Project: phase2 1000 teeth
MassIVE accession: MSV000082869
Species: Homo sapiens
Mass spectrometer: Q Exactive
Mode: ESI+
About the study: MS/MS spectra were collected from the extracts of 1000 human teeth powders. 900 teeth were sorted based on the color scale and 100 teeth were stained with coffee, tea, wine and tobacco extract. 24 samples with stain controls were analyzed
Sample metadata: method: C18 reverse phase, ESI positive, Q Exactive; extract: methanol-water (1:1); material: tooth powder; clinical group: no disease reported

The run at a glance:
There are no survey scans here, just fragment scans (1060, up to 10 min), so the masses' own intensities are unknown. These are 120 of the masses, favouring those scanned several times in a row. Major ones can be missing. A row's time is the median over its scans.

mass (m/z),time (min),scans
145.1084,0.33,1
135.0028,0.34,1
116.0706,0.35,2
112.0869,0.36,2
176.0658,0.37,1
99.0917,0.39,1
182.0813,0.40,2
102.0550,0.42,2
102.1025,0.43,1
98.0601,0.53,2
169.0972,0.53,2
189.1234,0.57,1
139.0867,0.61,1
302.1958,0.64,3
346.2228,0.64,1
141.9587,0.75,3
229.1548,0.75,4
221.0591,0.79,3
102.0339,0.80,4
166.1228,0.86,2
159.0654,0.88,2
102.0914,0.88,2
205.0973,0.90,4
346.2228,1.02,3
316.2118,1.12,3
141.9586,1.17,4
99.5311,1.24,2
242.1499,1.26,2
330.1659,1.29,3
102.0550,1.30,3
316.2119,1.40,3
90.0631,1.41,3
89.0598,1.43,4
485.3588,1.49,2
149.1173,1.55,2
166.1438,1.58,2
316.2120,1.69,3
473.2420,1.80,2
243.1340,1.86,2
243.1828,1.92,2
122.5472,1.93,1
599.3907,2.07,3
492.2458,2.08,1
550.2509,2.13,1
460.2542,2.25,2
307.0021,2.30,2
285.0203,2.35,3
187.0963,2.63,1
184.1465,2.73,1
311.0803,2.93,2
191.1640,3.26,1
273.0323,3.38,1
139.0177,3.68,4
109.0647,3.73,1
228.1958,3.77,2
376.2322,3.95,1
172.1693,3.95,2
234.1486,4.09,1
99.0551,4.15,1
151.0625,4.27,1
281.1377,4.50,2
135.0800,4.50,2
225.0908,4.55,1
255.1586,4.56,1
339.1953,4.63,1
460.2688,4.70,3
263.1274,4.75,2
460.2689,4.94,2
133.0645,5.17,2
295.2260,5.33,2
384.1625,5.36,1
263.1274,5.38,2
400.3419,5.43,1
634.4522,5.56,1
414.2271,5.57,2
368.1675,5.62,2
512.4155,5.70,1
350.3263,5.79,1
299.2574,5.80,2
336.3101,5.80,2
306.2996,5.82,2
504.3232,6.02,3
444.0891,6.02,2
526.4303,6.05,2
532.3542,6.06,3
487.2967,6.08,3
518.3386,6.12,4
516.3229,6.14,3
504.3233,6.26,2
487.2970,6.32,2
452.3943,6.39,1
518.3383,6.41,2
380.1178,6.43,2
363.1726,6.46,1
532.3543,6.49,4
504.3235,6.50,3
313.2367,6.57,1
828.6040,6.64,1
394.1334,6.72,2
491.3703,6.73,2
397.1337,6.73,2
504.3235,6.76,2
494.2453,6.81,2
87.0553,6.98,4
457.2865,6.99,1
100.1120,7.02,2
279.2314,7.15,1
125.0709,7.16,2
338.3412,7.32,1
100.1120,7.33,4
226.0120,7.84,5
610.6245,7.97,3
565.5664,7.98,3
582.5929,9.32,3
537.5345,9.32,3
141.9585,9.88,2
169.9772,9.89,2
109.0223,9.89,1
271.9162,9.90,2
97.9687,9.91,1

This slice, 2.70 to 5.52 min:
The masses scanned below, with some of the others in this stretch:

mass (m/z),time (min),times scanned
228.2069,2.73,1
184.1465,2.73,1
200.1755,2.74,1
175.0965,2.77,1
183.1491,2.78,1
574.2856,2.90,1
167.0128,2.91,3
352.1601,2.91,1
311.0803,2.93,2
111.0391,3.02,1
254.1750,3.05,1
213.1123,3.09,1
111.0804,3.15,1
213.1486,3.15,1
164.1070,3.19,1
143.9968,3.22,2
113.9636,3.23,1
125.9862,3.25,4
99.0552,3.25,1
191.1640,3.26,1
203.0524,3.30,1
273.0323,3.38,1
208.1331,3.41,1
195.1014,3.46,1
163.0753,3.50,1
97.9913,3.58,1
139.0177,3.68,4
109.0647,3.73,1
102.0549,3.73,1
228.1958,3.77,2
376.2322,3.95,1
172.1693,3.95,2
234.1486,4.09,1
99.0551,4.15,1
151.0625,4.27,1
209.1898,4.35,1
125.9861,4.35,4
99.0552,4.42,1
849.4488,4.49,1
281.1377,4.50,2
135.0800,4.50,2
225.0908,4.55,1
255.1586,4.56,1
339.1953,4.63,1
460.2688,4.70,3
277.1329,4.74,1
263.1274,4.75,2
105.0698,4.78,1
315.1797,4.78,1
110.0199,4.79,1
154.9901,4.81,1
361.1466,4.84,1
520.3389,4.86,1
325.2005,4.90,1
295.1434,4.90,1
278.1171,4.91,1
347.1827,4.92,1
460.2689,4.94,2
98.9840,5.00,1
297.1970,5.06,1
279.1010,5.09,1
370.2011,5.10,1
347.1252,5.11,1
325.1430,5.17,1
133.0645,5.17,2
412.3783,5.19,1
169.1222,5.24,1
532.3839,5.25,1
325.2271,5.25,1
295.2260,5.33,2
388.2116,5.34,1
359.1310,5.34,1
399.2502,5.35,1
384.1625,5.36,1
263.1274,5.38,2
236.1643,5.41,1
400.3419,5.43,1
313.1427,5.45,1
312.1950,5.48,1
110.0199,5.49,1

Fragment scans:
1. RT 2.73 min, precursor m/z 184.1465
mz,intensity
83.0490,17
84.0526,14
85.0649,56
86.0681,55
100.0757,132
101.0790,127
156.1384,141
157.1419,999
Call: By mass alone: 156.1384 C9H18NO+. No confident formula. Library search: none.

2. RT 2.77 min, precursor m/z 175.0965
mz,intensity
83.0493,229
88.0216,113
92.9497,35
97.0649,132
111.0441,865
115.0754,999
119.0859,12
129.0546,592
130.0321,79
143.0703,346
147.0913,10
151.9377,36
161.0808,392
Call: [M+H]+ of C8H14O4, probably Dimethyl adipate, COC(=O)CCCCC(=O)OC.
Possible structures for C8H14O4 [M+H]+ (probability): Dimethyl adipate, COC(=O)CCCCC(=O)OC (0.75); not listed (0.25)
Assigned peaks: 83.0493 C5H7O+ (loss of C3H8O3); 97.0649 C6H9O+ (loss of C2H6O3); 111.0441 C6H7O2+; 115.0754 C6H11O2+ from *CCCCC(=O)OC; 129.0546 C6H9O3+ (loss of C2H6O); 143.0703 C7H11O3+ (loss of CH4O); 161.0808 C7H13O4+ (loss of CH2)

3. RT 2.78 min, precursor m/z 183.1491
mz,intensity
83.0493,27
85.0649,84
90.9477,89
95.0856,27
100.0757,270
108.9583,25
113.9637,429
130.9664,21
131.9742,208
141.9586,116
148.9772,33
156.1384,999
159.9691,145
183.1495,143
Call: Ion C10H19N2O+, likely [M+H]+ of C10H18N2O; structure open. A better scan would help confirm this.
Assigned peaks: 85.0649 C5H9O+ (loss of C5H10N2); 100.0757 C5H10NO+ (loss of C5H9N); 156.1384 C9H18NO+ (loss of HCN); 183.1495 C10H19N2O+ precursor

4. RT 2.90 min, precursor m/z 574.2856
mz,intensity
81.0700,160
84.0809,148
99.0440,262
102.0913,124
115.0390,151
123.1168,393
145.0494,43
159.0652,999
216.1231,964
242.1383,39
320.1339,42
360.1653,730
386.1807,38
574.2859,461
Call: Ion formula probably C27H44NO12+.
Assigned peaks: 81.0700 C6H9+; 84.0809 C5H10N+; 99.0440 C5H7O2+; 102.0913 C5H12NO+; 115.0390 C5H7O3+; 123.1168 C9H15+; 145.0494 C6H9O4+; 159.0652 C7H11O4+; 216.1231 C10H18NO4+; 320.1339 C13H22NO8+; 360.1653 C16H26NO8+; 574.2859 C27H44NO12+ precursor

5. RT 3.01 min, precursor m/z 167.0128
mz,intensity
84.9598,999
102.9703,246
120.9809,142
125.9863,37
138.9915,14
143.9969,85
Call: Likely inorganic or metal-containing ion.

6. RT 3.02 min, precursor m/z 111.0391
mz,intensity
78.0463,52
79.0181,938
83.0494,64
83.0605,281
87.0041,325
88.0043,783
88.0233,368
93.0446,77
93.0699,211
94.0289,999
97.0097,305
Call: No confident formula. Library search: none.

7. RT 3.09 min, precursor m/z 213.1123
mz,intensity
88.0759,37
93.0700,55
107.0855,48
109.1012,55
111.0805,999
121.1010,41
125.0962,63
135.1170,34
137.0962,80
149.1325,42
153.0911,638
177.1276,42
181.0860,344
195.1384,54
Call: Ion C11H17O4+, likely [M+H]+ of C11H16O4; structure open.
Assigned peaks: 93.0700 C7H9+ (loss of C4H8O4); 107.0855 C8H11+ (loss of C3H6O4); 109.1012 C8H13+ (loss of C3H4O4); 111.0805 C7H11O+ (loss of C4H6O3); 121.1010 C9H13+ (loss of C2H4O4); 125.0962 C8H13O+ (loss of C3H4O3); 137.0962 C9H13O+ (loss of C2H4O3); 153.0911 C9H13O2+ (loss of C2H4O2); 181.0860 C10H13O3+ (loss of CH4O)

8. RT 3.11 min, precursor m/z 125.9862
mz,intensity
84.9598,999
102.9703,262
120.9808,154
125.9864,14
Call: Probably not a sample metabolite as such: calcium adduct ion, CaC3H4NO2+.

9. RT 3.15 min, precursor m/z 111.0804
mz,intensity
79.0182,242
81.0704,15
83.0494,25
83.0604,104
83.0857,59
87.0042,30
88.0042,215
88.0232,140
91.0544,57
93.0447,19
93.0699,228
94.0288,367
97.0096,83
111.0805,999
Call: Ion C7H11O+, likely [M+H]+ of C7H10O; structure open.

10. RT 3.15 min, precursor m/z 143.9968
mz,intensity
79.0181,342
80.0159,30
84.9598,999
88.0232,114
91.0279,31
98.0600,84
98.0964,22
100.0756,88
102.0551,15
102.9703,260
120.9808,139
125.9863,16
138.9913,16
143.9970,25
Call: Probably not a sample metabolite as such: calcium adduct ion, CaC3H6NO3+.

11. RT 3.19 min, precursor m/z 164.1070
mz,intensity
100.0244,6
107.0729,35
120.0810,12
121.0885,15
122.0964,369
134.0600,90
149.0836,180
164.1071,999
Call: [M+H]+ of C10H13NO, probably 1-[4-(dimethylamino)phenyl]ethanone, CC(=O)c1ccc(N(C)C)cc1. Class: Organooxygen compounds.
Possible structures for C10H13NO [M+H]+ (probability): 1-[4-(dimethylamino)phenyl]ethanone, CC(=O)c1ccc(N(C)C)cc1 (0.72); 1-[3-(dimethylamino)phenyl]ethanone, CC(=O)c1cccc(N(C)C)c1 (0.06); not listed (0.22)
Assigned peaks: 122.0964 C8H12N+ (loss of C2H2O); 134.0600 C8H8NO+ (loss of C2H6); 149.0836 C9H11NO+•; 164.1071 C10H14NO+ precursor

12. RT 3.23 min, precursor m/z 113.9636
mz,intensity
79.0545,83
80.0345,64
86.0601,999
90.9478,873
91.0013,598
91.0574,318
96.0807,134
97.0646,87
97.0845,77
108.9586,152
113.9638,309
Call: No confident formula. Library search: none.

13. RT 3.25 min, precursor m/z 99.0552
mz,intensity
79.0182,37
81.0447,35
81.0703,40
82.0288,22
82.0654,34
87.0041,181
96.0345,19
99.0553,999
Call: Ion C4H7N2O+, likely [M+H]+ of C4H6N2O; structure open.

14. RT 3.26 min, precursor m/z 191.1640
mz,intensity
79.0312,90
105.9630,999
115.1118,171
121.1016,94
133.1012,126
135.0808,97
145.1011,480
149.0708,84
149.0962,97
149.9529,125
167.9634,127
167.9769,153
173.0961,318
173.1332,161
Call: By mass alone: 115.1118 C7H15O+. No confident formula. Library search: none.

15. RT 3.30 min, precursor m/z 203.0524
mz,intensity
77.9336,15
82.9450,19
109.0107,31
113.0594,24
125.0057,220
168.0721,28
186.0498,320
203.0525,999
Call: Tentatively Diphenylsulfoxide, [O-][S+](c1ccccc1)c1ccccc1 (C12H10OS, [M+H]+).
Possible structures for C12H10OS [M+H]+ (probability): Diphenylsulfoxide, [O-][S+](c1ccccc1)c1ccccc1 (0.64); not listed (0.36)
Assigned peaks: 109.0107 C6H5S+ (loss of C6H6O); 125.0057 C6H5OS+ (loss of C6H6); 186.0498 C12H10S+•; 203.0525 C12H11OS+ precursor

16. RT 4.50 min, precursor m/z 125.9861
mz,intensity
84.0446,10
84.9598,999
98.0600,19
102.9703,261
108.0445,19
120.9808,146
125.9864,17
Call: Probably not a sample metabolite as such: calcium adduct ion, CaC3H4NO2+.

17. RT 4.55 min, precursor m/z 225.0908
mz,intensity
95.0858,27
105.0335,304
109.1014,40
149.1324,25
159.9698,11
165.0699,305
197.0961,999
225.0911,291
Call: Tentatively methyl 2-hydroxy-2,2-diphenylacetate, COC(=O)C(O)(c1ccccc1)c1ccccc1 (C15H14O3, [M+H-H2O]+).
Possible structures for C15H14O3 [M+H-H2O]+ (probability): methyl 2-hydroxy-2,2-diphenylacetate, COC(=O)C(O)(c1ccccc1)c1ccccc1 (0.69); not listed (0.31)
Assigned peaks: 105.0335 C7H5O+ (loss of C8H8O); 165.0699 C13H9+ (loss of C2H4O2); 197.0961 C14H13O+ (loss of CO); 225.0911 C15H13O2+ precursor

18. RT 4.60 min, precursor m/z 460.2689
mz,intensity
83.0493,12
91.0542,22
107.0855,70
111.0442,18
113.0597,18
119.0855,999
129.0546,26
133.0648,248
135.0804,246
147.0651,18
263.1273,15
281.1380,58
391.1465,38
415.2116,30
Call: Tentatively N=C(N)c1ccc(OCCCC2CCN(CCCOc3ccc(C(=N)N)cc3)CC2)cc1 (C25H35N5O2, [M+Na]+). A better scan would help confirm this.
Possible structures for C25H35N5O2 [M+Na]+ (probability): N=C(N)c1ccc(OCCCC2CCN(CCCOc3ccc(C(=N)N)cc3)CC2)cc1 (0.58); not listed (0.42)
Assigned peaks: 107.0855 C8H11+; 119.0855 C9H11+; 133.0648 C9H9O+; 135.0804 C9H11O+; 281.1380 C14H18N4NaO+ (loss of C11H17NO)

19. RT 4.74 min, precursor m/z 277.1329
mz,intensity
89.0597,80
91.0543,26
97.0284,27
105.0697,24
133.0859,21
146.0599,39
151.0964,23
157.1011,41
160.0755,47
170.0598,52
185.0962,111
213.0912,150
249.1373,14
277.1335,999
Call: Ion formula probably C18H17N2O+. This ion alone may not settle the call.
Assigned peaks: 91.0543 C7H7+ (loss of C11H10N2O); 105.0697 C8H9+ (loss of C10H8N2O); 146.0599 C9H8NO+ (loss of C9H9N); 157.1011 C12H13+ (loss of C6H4N2O); 160.0755 C10H10NO+ (loss of C8H7N); 170.0598 C11H8NO+ (loss of C7H9N); 185.0962 C13H13O+ (loss of C5H4N2); 277.1335 C18H17N2O+ precursor

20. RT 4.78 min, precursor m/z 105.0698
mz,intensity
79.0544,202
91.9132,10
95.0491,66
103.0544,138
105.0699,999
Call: Composition C8H9+; not identified further.

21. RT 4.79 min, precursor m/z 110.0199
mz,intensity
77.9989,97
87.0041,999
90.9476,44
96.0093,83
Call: Likely inorganic or metal-containing ion. A better scan would help confirm this.

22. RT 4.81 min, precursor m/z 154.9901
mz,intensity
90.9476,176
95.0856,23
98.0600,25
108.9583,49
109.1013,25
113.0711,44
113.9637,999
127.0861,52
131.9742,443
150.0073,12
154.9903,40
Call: Likely inorganic or metal-containing ion.

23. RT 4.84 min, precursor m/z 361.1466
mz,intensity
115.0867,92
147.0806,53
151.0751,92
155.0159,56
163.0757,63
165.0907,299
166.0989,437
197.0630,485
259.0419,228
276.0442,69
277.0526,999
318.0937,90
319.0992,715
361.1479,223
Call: Neutral losses: C3H6 to 319.0992. Formula candidates: C20H25O4S+ 0.60. If right, neutral C20H24O4S, [M+H]+. Assuming C20H25O4S+: peaks explained: 319.0992 C17H19O4S+, 277.0526 C14H13O4S+, 259.0419 C14H11O3S+, 197.0630 C10H13O2S+, 165.0907 C10H13O2+, 163.0757 C10H11O2+, 155.0159 C7H7O2S+, 151.0751 C9H11O2+, 147.0806 C10H11O+. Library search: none.

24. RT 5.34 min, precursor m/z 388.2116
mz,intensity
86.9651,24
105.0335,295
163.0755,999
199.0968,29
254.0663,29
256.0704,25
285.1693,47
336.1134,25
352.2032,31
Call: Ion formula probably C22H30NO5+.
Assigned peaks: 105.0335 C7H5O+; 163.0755 C10H11O2+; 285.1693 C15H25O5+ (loss of C7H5N)

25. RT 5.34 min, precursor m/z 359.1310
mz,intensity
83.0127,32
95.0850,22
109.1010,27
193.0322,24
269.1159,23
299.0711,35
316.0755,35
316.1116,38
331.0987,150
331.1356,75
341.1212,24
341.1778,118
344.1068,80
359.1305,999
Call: Neutral losses: H2O to 341.1212, CO to 331.1356. By mass alone: 109.1010 C8H13+, 95.0850 C7H11+, 83.0127 C4H3O2+. No confident formula. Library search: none.

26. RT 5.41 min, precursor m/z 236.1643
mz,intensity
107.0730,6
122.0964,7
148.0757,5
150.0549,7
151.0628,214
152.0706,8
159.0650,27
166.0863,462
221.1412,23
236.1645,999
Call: Tentatively Padimate A, CCCCCOC(=O)c1ccc(N(C)C)cc1 (C14H21NO2, [M+H]+).
Possible structures for C14H21NO2 [M+H]+ (probability): Padimate A, CCCCCOC(=O)c1ccc(N(C)C)cc1 (0.78); 3-methylbutyl 3-(dimethylamino)benzoate, CC(C)CCOC(=O)c1cccc(N(C)C)c1 (0.04); not listed (0.18)
Assigned peaks: 151.0628 C8H9NO2+•; 166.0863 C9H12NO2+ (loss of C5H10); 236.1645 C14H22NO2+ precursor

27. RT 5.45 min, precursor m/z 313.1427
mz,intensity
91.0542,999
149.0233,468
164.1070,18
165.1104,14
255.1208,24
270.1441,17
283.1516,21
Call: [M+H]+ of C19H20O4; probably Benzyl butyl phthalate, CCCCOC(=O)c1ccccc1C(=O)OCc1ccccc1 or a near isomer.
Assigned peaks: 91.0542 C7H7+; 149.0233 C8H5O3+ (loss of C11H16O)

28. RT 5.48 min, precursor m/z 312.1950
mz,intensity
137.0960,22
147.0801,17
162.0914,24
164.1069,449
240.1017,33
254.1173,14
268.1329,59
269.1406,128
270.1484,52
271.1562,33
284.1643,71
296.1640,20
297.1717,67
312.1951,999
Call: Tentatively CC1=CC(=O)C(C(C)C)=CC1=Nc1cc(C(C)C)c(O)cc1C or a related isomer (C20H25NO2, [M+H]+).
Possible structures for C20H25NO2 [M+H]+ (probability): CC1=CC(=O)C(C(C)C)=CC1=Nc1cc(C(C)C)c(O)cc1C (0.41); not listed (0.59)
Assigned peaks: 137.0960 C9H13O+ (loss of C11H13NO); 162.0914 C10H12NO+ (loss of C10H14O); 164.1069 C10H14NO+ (loss of C10H12O); 240.1017 C15H14NO2+ (loss of C5H12); 268.1329 C17H18NO2+ (loss of C3H8); 269.1406 C17H19NO2+•; 270.1484 C17H20NO2+ (loss of C3H6); 284.1643 C18H22NO2+ (loss of C2H4); 296.1640 C19H22NO2+ (loss of CH4); 297.1717 C19H23NO2+•; 312.1951 C20H26NO2+ precursor

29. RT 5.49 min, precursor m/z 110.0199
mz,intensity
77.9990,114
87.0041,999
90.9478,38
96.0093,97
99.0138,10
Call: Likely inorganic or metal-containing ion. A better scan would help confirm this.

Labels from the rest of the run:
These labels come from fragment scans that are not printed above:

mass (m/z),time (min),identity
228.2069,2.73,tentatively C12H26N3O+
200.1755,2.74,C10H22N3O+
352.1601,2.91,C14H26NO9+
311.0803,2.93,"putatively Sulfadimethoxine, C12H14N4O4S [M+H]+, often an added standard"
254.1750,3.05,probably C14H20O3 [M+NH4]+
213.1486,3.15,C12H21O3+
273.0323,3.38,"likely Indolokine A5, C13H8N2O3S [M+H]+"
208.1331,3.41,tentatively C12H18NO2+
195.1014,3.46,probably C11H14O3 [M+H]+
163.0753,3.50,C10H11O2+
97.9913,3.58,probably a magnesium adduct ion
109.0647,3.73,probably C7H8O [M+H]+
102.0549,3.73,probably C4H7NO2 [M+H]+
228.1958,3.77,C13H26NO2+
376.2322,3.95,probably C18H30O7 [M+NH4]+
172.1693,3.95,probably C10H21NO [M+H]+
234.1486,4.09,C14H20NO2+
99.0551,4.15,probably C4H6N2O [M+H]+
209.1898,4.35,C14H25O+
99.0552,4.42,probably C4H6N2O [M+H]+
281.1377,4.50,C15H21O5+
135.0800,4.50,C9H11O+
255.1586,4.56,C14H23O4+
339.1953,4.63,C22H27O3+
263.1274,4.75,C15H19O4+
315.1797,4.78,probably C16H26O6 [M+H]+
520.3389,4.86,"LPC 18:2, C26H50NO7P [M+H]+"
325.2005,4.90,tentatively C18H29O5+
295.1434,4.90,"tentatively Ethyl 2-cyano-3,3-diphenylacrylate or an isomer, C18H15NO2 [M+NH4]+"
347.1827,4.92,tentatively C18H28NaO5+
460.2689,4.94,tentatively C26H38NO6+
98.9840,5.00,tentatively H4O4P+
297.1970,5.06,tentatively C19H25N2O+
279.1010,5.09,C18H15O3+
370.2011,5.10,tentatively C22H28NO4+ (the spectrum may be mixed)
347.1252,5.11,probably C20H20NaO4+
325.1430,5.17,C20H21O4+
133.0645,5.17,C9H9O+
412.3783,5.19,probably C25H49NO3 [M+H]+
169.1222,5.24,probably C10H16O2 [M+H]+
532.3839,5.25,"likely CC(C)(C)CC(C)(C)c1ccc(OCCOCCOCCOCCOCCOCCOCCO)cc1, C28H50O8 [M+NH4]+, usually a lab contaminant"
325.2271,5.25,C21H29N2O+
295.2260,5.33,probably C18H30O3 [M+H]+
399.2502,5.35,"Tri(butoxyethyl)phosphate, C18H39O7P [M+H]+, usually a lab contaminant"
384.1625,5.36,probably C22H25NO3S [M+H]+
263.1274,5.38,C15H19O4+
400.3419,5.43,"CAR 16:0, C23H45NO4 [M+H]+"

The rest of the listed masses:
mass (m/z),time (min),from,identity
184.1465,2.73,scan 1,unassigned
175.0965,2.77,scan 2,"likely Dimethyl adipate, C8H14O4 [M+H]+, usually a lab contaminant"
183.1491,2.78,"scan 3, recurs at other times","probably C10H18N2O [M+H]+ (perhaps background, or a peak's tail)"
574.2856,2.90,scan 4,tentatively C27H44NO12+
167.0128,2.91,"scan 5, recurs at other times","probably an inorganic or metal-containing ion (perhaps background, or a peak's tail)"
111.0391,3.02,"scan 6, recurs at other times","unassigned (perhaps background, or a peak's tail)"
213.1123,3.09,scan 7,probably C11H16O4 [M+H]+
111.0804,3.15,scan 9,probably C7H10O [M+H]+
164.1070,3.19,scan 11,"likely 1-[4-(dimethylamino)phenyl]ethanone, C10H13NO [M+H]+"
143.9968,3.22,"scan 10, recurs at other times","probably a calcium adduct ion (perhaps background, or a peak's tail)"
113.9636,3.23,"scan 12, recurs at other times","unassigned (perhaps background, or a peak's tail)"
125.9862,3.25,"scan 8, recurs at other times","probably a calcium adduct ion (perhaps background, or a peak's tail)"
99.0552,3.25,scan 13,probably C4H6N2O [M+H]+
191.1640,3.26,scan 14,unassigned
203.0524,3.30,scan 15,"tentatively Diphenylsulfoxide, C12H10OS [M+H]+, usually a lab contaminant"
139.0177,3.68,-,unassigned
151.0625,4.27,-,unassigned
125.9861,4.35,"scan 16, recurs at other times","probably a calcium adduct ion (perhaps background, or a peak's tail)"
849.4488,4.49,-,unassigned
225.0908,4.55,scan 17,"tentatively methyl 2-hydroxy-2,2-diphenylacetate, C15H14O3 [M+H-H2O]+"
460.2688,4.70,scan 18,"tentatively N=C(N)c1ccc(OCCCC2CCN(CCCOc3ccc(C(=N)N)cc3)CC2)cc1, C25H35N5O2 [M+Na]+"
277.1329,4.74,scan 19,tentatively C18H17N2O+
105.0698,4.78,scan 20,probably C8H9+
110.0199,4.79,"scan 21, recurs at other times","probably an inorganic or metal-containing ion (perhaps background, or a peak's tail)"
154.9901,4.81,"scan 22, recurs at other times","probably an inorganic or metal-containing ion (perhaps background, or a peak's tail)"
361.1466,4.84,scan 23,unassigned
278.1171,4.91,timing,"probably [M+H]+ of the molecule that gives 295.1434 (tentatively Ethyl 2-cyano-3,3-diphenylacrylate or an isomer)"
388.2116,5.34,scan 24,tentatively C22H30NO5+
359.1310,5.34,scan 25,unassigned
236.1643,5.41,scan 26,"tentatively Padimate A, C14H21NO2 [M+H]+"
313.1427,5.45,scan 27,"likely Benzyl butyl phthalate or an isomer, C19H20O4 [M+H]+, usually a lab contaminant"
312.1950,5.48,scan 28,"tentatively CC1=CC(=O)C(C(C)C)=CC1=Nc1cc(C(C)C)c(O)cc1C or an isomer, C20H25NO2 [M+H]+"
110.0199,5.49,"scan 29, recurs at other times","probably an inorganic or metal-containing ion (perhaps background, or a peak's tail)"

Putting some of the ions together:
- At 4.90 min, 2 masses probably come from one molecule, tentatively Ethyl 2-cyano-3,3-diphenylacrylate or an isomer (C18H15NO2): 295.1434 [M+NH4]+ and 278.1171 [M+H]+.